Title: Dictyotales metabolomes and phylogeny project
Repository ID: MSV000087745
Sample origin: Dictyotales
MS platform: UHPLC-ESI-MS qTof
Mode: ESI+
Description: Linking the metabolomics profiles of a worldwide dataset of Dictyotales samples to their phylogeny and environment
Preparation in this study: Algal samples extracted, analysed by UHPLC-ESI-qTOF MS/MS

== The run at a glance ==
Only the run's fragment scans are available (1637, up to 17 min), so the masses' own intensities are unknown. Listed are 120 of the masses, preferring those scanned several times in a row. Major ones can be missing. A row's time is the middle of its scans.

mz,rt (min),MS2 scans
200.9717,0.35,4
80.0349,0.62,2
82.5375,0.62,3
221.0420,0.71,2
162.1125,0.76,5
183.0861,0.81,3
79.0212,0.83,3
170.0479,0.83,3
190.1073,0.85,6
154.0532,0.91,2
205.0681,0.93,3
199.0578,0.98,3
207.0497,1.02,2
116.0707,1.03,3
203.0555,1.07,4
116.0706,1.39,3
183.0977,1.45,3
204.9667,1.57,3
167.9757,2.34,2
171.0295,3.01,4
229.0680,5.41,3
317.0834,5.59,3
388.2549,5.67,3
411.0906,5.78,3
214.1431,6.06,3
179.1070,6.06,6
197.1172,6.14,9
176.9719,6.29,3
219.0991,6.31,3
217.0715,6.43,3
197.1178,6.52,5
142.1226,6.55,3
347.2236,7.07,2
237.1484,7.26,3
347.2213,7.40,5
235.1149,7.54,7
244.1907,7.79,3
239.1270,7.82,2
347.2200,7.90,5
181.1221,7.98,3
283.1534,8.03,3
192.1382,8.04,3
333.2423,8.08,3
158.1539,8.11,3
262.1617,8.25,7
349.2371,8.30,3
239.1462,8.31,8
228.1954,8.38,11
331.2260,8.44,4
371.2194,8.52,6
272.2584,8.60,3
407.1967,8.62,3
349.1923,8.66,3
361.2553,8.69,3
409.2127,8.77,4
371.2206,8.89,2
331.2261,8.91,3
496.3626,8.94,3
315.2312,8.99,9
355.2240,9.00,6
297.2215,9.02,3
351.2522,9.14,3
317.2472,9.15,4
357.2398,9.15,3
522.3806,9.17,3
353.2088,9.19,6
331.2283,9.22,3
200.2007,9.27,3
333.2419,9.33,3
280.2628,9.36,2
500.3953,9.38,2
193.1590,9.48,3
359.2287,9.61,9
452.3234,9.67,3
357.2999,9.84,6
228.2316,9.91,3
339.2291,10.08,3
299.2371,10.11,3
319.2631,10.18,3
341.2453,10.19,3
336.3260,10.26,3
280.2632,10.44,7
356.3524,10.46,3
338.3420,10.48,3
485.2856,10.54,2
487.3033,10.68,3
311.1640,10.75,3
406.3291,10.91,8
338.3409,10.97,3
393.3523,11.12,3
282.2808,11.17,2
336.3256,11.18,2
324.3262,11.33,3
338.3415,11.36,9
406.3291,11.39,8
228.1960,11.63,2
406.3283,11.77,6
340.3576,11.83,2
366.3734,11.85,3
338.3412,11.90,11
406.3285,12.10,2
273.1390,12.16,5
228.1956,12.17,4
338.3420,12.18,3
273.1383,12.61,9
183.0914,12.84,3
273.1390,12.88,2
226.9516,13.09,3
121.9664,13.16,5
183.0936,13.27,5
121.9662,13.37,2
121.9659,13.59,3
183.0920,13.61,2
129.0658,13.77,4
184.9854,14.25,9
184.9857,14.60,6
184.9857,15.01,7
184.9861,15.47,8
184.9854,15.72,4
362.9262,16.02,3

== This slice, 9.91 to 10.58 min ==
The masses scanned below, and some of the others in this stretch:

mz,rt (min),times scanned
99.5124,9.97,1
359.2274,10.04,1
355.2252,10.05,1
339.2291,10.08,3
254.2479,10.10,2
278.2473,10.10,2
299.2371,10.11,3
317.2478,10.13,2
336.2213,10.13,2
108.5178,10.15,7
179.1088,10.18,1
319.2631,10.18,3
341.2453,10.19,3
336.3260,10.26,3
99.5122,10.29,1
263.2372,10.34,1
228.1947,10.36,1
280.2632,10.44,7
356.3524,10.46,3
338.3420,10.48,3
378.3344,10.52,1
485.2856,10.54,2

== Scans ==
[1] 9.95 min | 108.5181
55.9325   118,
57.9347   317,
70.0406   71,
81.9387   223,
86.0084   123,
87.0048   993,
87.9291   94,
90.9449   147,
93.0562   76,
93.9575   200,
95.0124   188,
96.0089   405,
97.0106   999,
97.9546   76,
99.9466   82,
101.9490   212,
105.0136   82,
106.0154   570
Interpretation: No confident match or formula.

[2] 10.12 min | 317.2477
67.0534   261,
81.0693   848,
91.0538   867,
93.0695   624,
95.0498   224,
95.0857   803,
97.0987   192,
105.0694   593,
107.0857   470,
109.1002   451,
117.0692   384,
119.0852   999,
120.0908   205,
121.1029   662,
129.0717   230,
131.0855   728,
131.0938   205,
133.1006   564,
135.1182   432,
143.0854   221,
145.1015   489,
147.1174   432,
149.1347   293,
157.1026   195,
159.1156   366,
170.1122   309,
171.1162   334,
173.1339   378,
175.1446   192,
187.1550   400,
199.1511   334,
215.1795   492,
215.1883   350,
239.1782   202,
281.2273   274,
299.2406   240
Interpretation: The ion is C21H33O2+.
Assigned peaks:
  67.0534 = C5H7+
  81.0693 = C6H9+
  91.0538 = C7H7+
  93.0695 = C7H9+
  95.0498 = C6H7O+
  95.0857 = C7H11+
  105.0694 = C8H9+
  107.0857 = C8H11+
  117.0692 = C9H9+
  119.0852 = C9H11+
  131.0855 = C10H11+
  133.1006 = C10H13+
  143.0854 = C11H11+
  145.1015 = C11H13+
  147.1174 = C11H15+
  171.1162 = C13H15+
  215.1795 = C16H23+
  239.1782 = C18H23+
  281.2273 = C21H29+ (loss of 2 H2O)

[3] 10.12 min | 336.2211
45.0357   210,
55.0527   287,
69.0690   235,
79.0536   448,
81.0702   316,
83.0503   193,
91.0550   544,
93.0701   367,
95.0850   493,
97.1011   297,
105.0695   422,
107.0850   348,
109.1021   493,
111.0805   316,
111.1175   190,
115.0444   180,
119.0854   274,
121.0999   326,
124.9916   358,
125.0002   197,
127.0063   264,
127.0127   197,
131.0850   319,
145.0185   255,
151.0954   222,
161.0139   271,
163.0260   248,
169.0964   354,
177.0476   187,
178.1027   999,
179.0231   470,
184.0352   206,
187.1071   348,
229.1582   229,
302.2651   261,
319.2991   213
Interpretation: Fragments with one fitting formula: 131.0850 C10H11+, 119.0854 C9H11+, 111.1175 C8H15+, 109.1021 C8H13+, 107.0850 C8H11+, 105.0695 C8H9+, 97.1011 C7H13+, 95.0850 C7H11+, 93.0701 C7H9+, 91.0550 C7H7+, 81.0702 C6H9+, 79.0536 C6H7+, 69.0690 C5H9+.

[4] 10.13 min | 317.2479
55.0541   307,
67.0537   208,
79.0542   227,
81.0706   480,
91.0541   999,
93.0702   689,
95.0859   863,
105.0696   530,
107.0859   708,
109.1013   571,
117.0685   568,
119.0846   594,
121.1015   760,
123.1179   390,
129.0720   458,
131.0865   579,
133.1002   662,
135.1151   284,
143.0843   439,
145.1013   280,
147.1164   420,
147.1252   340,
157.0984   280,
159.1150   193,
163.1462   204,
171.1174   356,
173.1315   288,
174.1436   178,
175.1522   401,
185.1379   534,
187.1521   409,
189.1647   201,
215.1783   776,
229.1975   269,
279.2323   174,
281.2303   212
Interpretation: The ion is C21H33O2+.
Assigned peaks:
  55.0541 = C4H7+
  67.0537 = C5H7+
  79.0542 = C6H7+
  81.0706 = C6H9+
  91.0541 = C7H7+
  93.0702 = C7H9+
  95.0859 = C7H11+
  105.0696 = C8H9+
  107.0859 = C8H11+
  109.1013 = C8H13+
  119.0846 = C9H11+
  121.1015 = C9H13+
  131.0865 = C10H11+
  133.1002 = C10H13+
  145.1013 = C11H13+
  147.1164 = C11H15+
  171.1174 = C13H15+
  173.1315 = C13H17+
  189.1647 = C14H21+
  215.1783 = C16H23+
  279.2323 = C18H31O2+ (loss of C3H2)

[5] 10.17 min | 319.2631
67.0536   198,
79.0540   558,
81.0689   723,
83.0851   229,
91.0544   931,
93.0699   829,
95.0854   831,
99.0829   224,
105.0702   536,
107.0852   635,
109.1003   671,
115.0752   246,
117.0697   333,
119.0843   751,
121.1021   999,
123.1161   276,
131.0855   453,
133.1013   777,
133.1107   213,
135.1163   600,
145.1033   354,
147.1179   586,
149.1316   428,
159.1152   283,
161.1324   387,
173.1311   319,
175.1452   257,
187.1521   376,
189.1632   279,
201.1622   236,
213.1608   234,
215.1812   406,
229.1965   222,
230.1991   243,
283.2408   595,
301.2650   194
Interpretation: The ion is C21H35O2+.
Assigned peaks:
  67.0536 = C5H7+
  79.0540 = C6H7+
  81.0689 = C6H9+
  83.0851 = C6H11+
  91.0544 = C7H7+
  93.0699 = C7H9+
  95.0854 = C7H11+
  105.0702 = C8H9+
  107.0852 = C8H11+
  109.1003 = C8H13+
  115.0752 = C6H11O2+
  117.0697 = C9H9+
  121.1021 = C9H13+
  123.1161 = C9H15+
  131.0855 = C10H11+
  133.1013 = C10H13+
  135.1163 = C10H15+
  149.1316 = C11H17+
  161.1324 = C12H17+
  189.1632 = C14H21+
  283.2408 = C21H31+ (loss of 2 H2O)

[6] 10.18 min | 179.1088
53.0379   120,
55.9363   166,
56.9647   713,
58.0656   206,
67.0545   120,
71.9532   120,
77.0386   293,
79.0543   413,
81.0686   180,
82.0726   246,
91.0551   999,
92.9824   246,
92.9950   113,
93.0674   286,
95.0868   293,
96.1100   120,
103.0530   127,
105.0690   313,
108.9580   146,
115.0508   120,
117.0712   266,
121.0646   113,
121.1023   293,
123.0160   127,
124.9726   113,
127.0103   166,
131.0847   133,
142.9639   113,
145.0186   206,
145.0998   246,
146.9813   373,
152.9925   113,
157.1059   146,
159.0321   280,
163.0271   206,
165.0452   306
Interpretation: Fragments with one fitting formula: 91.0551 C7H7+, 67.0545 C5H7+.

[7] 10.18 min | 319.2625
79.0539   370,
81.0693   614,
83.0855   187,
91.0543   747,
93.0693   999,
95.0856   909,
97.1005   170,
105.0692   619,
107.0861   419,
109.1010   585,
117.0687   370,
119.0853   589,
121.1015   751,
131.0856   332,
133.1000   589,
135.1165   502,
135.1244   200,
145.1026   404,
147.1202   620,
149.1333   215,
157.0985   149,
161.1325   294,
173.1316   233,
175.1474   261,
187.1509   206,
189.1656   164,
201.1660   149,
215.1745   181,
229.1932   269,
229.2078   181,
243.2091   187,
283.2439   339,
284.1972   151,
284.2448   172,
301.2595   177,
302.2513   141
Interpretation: The ion is C21H35O2+.
Assigned peaks:
  79.0539 = C6H7+
  81.0693 = C6H9+
  83.0855 = C6H11+
  91.0543 = C7H7+
  93.0693 = C7H9+
  95.0856 = C7H11+
  97.1005 = C7H13+
  105.0692 = C8H9+
  107.0861 = C8H11+
  109.1010 = C8H13+
  119.0853 = C9H11+
  121.1015 = C9H13+
  131.0856 = C10H11+
  135.1165 = C10H15+
  149.1333 = C11H17+
  161.1325 = C12H17+
  173.1316 = C13H17+
  175.1474 = C13H19+

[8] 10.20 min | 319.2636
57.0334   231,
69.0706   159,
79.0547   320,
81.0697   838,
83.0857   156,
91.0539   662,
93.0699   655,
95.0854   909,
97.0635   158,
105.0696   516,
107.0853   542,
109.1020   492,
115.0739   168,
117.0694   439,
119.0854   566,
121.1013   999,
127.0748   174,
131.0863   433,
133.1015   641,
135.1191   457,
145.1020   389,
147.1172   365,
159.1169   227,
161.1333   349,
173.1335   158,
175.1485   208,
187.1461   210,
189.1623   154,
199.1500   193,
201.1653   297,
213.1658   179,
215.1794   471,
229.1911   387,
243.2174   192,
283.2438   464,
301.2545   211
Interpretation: The ion is C21H35O2+.
Assigned peaks:
  57.0334 = C3H5O+
  69.0706 = C5H9+
  79.0547 = C6H7+
  81.0697 = C6H9+
  83.0857 = C6H11+
  91.0539 = C7H7+
  93.0699 = C7H9+
  95.0854 = C7H11+
  105.0696 = C8H9+
  107.0853 = C8H11+
  109.1020 = C8H13+
  117.0694 = C9H9+
  119.0854 = C9H11+
  121.1013 = C9H13+
  127.0748 = C7H11O2+
  131.0863 = C10H11+
  133.1015 = C10H13+
  145.1020 = C11H13+
  147.1172 = C11H15+
  159.1169 = C12H15+
  161.1333 = C12H17+
  175.1485 = C13H19+
  215.1794 = C16H23+

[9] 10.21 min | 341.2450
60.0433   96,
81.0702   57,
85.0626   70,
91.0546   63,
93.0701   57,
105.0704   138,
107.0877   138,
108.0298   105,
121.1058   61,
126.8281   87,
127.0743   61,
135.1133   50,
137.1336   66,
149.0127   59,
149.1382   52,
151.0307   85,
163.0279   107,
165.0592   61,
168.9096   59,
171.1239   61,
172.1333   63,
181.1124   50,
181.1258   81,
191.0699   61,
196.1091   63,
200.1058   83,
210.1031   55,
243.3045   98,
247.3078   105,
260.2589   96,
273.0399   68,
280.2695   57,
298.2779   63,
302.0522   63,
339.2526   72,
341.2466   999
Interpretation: The ion is C21H34NaO2+. This ion alone may not settle the call.

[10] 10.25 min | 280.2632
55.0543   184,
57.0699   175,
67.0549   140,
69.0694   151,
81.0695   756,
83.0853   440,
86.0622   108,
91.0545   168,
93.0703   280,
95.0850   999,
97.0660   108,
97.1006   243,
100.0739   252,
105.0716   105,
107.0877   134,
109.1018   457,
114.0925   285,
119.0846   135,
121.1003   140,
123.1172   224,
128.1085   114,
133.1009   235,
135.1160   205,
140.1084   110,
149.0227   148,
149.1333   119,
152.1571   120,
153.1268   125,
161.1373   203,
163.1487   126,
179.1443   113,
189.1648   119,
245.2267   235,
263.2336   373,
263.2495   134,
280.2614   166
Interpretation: The ion is C18H34NO+.
Assigned peaks:
  55.0543 = C4H7+
  57.0699 = C4H9+
  67.0549 = C5H7+
  69.0694 = C5H9+
  81.0695 = C6H9+
  83.0853 = C6H11+
  91.0545 = C7H7+
  93.0703 = C7H9+
  95.0850 = C7H11+
  97.1006 = C7H13+
  109.1018 = C8H13+
  119.0846 = C9H11+
  121.1003 = C9H13+
  123.1172 = C9H15+
  133.1009 = C10H13+
  135.1160 = C10H15+
  149.1333 = C11H17+
  153.1268 = C10H17O+
  163.1487 = C12H19+
  245.2267 = C18H29+ (loss of H2O + NH3)
  280.2614 = C18H34NO+ precursor

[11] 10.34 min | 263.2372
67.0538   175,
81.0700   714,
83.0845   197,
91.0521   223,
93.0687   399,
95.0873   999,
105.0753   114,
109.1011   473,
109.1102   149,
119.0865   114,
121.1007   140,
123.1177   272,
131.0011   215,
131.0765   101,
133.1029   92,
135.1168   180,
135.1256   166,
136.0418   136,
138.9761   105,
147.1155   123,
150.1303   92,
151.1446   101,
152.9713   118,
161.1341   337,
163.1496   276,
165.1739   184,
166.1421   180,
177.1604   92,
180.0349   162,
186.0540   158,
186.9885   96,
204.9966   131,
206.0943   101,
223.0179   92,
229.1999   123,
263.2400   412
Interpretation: The ion is C18H31O+.

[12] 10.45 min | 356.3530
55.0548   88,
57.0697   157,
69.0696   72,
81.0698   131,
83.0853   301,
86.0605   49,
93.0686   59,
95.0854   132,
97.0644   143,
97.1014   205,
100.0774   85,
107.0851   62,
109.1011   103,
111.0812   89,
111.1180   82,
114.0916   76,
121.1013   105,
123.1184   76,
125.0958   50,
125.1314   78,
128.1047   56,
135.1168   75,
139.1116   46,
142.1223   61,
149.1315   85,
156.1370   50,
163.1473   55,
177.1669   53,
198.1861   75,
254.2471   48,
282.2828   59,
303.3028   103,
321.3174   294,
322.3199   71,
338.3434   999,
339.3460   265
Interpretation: The ion is C22H46NO2+. Likely class: Fatty Acyls.
Assigned peaks:
  55.0548 = C4H7+
  57.0697 = C4H9+
  69.0696 = C5H9+
  81.0698 = C6H9+
  83.0853 = C6H11+
  86.0605 = C4H8NO+
  95.0854 = C7H11+
  97.0644 = C6H9O+
  97.1014 = C7H13+
  107.0851 = C8H11+
  109.1011 = C8H13+
  111.0812 = C7H11O+
  114.0916 = C6H12NO+
  121.1013 = C9H13+
  125.0958 = C8H13O+
  135.1168 = C10H15+
  139.1116 = C9H15O+
  142.1223 = C8H16NO+
  149.1315 = C11H17+
  163.1473 = C12H19+
  198.1861 = C12H24NO+
  254.2471 = C16H32NO+
  338.3434 = C22H44NO+ (loss of H2O)

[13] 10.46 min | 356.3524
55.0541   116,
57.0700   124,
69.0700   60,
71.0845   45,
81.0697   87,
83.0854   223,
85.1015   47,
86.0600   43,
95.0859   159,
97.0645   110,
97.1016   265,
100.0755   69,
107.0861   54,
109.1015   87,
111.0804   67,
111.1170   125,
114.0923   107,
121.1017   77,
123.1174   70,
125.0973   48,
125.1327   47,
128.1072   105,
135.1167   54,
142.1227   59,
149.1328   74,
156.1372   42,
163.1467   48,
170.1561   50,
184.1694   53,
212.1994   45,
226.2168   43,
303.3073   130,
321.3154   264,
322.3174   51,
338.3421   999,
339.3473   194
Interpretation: C22H46NO2+; most likely C22H45NO2 as [M+H]+. No structure assigned. Likely class: Fatty Acyls.
Assigned peaks:
  55.0541 = C4H7+
  57.0700 = C4H9+
  69.0700 = C5H9+
  71.0845 = C5H11+
  81.0697 = C6H9+
  83.0854 = C6H11+
  85.1015 = C6H13+
  86.0600 = C4H8NO+
  95.0859 = C7H11+
  97.0645 = C6H9O+
  97.1016 = C7H13+
  100.0755 = C5H10NO+
  107.0861 = C8H11+
  109.1015 = C8H13+
  111.0804 = C7H11O+
  111.1170 = C8H15+
  121.1017 = C9H13+
  123.1174 = C9H15+
  125.1327 = C9H17+
  128.1072 = C7H14NO+
  135.1167 = C10H15+
  142.1227 = C8H16NO+
  149.1328 = C11H17+
  184.1694 = C11H22NO+
  226.2168 = C14H28NO+
  321.3154 = C22H41O+ (loss of H2O + NH3)
  338.3421 = C22H44NO+ (loss of H2O)

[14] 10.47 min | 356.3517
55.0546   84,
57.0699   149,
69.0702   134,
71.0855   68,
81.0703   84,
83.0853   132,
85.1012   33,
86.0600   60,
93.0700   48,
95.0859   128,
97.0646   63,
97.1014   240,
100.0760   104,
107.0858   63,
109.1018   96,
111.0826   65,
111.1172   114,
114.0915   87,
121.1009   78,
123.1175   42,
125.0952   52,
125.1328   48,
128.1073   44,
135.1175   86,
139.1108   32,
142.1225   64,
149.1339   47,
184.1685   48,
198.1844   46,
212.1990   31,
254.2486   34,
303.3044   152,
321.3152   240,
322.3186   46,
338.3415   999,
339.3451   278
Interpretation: The ion is C22H46NO2+.
Assigned peaks:
  55.0546 = C4H7+
  57.0699 = C4H9+
  69.0702 = C5H9+
  71.0855 = C5H11+
  81.0703 = C6H9+
  83.0853 = C6H11+
  86.0600 = C4H8NO+
  93.0700 = C7H9+
  95.0859 = C7H11+
  97.0646 = C6H9O+
  97.1014 = C7H13+
  100.0760 = C5H10NO+
  107.0858 = C8H11+
  109.1018 = C8H13+
  111.1172 = C8H15+
  114.0915 = C6H12NO+
  121.1009 = C9H13+
  123.1175 = C9H15+
  125.0952 = C8H13O+
  125.1328 = C9H17+
  128.1073 = C7H14NO+
  135.1175 = C10H15+
  142.1225 = C8H16NO+
  184.1685 = C11H22NO+
  198.1844 = C12H24NO+
  303.3044 = C22H39+ (loss of 2 H2O + NH3)
  321.3152 = C22H41O+ (loss of H2O + NH3)
  338.3415 = C22H44NO+ (loss of H2O)

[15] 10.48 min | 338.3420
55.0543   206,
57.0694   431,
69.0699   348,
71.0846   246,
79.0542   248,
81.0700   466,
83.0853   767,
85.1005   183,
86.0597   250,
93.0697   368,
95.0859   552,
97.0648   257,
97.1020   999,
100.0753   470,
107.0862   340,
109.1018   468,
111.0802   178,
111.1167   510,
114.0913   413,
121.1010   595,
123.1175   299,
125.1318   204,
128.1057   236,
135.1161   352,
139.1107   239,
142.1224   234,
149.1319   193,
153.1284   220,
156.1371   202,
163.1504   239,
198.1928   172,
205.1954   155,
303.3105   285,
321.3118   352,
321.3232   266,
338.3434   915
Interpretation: Elutes with scan 13, and together they fit one molecule, C22H45NO2, as [M+H]+ there and [M+H-H2O]+ here. So this ion is probably C22H44NO+.
Assigned peaks:
  55.0543 = C4H7+
  57.0694 = C4H9+
  69.0699 = C5H9+
  71.0846 = C5H11+
  79.0542 = C6H7+
  81.0700 = C6H9+
  83.0853 = C6H11+
  85.1005 = C6H13+
  86.0597 = C4H8NO+
  93.0697 = C7H9+
  95.0859 = C7H11+
  97.0648 = C6H9O+
  97.1020 = C7H13+
  100.0753 = C5H10NO+
  107.0862 = C8H11+
  109.1018 = C8H13+
  111.0802 = C7H11O+
  111.1167 = C8H15+
  114.0913 = C6H12NO+
  121.1010 = C9H13+
  123.1175 = C9H15+
  125.1318 = C9H17+
  135.1161 = C10H15+
  139.1107 = C9H15O+
  142.1224 = C8H16NO+
  149.1319 = C11H17+
  338.3434 = C22H44NO+ precursor

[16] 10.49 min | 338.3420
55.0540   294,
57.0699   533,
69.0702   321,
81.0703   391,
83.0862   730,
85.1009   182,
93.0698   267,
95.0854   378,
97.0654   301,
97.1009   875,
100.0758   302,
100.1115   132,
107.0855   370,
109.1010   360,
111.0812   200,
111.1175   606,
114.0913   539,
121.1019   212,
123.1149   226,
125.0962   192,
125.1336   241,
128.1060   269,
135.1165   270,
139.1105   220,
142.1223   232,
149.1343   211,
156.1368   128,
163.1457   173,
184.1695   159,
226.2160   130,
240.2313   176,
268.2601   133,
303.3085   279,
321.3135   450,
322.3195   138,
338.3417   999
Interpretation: Elutes with scan 13, and together they fit one molecule, C22H45NO2, as [M+H]+ there and [M+H-H2O]+ here. So this ion is probably C22H44NO+.
Assigned peaks:
  55.0540 = C4H7+
  57.0699 = C4H9+
  69.0702 = C5H9+
  81.0703 = C6H9+
  83.0862 = C6H11+
  85.1009 = C6H13+
  93.0698 = C7H9+
  95.0854 = C7H11+
  97.0654 = C6H9O+
  97.1009 = C7H13+
  100.0758 = C5H10NO+
  100.1115 = C6H14N+
  107.0855 = C8H11+
  109.1010 = C8H13+
  111.0812 = C7H11O+
  111.1175 = C8H15+
  114.0913 = C6H12NO+
  121.1019 = C9H13+
  125.0962 = C8H13O+
  128.1060 = C7H14NO+
  135.1165 = C10H15+
  142.1223 = C8H16NO+
  184.1695 = C11H22NO+
  226.2160 = C14H28NO+
  240.2313 = C15H30NO+ (loss of C7H14)
  321.3135 = C22H41O+ (loss of NH3)
  338.3417 = C22H44NO+ precursor

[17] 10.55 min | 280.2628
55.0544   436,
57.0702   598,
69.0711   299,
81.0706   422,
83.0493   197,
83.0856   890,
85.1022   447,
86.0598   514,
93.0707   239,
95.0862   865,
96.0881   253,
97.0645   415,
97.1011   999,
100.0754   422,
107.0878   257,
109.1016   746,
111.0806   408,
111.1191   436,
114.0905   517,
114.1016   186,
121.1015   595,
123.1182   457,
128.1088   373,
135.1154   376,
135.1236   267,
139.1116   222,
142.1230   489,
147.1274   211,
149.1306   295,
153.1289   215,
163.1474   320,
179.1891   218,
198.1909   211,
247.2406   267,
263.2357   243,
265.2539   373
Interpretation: The ion is C18H34NO+.
Assigned peaks:
  55.0544 = C4H7+
  57.0702 = C4H9+
  81.0706 = C6H9+
  83.0493 = C5H7O+
  83.0856 = C6H11+
  85.1022 = C6H13+
  86.0598 = C4H8NO+
  93.0707 = C7H9+
  95.0862 = C7H11+
  97.0645 = C6H9O+
  97.1011 = C7H13+
  100.0754 = C5H10NO+
  109.1016 = C8H13+
  111.0806 = C7H11O+
  114.0905 = C6H12NO+
  121.1015 = C9H13+
  139.1116 = C9H15O+
  142.1230 = C8H16NO+
  163.1474 = C12H19+
  263.2357 = C18H31O+ (loss of NH3)

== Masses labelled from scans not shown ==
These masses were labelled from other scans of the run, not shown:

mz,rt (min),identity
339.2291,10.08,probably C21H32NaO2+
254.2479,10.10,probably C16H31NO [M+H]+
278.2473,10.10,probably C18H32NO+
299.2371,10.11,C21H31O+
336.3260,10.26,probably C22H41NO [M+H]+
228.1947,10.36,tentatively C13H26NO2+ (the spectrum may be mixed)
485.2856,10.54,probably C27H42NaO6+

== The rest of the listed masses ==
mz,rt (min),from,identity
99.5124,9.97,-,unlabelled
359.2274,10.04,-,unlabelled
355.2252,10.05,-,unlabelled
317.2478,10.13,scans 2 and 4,C21H33O2+
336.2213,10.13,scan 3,unlabelled
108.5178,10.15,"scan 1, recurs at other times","unlabelled (perhaps background, or a peak's tail)"
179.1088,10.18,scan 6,unlabelled
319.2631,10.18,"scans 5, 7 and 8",C21H35O2+
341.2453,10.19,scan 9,probably C21H34NaO2+
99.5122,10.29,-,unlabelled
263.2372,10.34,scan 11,probably C18H31O+
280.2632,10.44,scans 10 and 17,C18H34NO+
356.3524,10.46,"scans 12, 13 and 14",probably C22H45NO2 [M+H]+
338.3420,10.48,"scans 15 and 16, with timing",probably [M+H-H2O]+ of the molecule that gives 356.3524 (C22H45NO2)
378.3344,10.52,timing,probably [M+Na]+ of the molecule that gives 356.3524 (C22H45NO2)

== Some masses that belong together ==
- At 10.46 min, 3 masses probably come from one molecule, C22H45NO2: 356.3524 [M+H]+, 378.3344 [M+Na]+ and 338.3420 [M+H-H2O]+.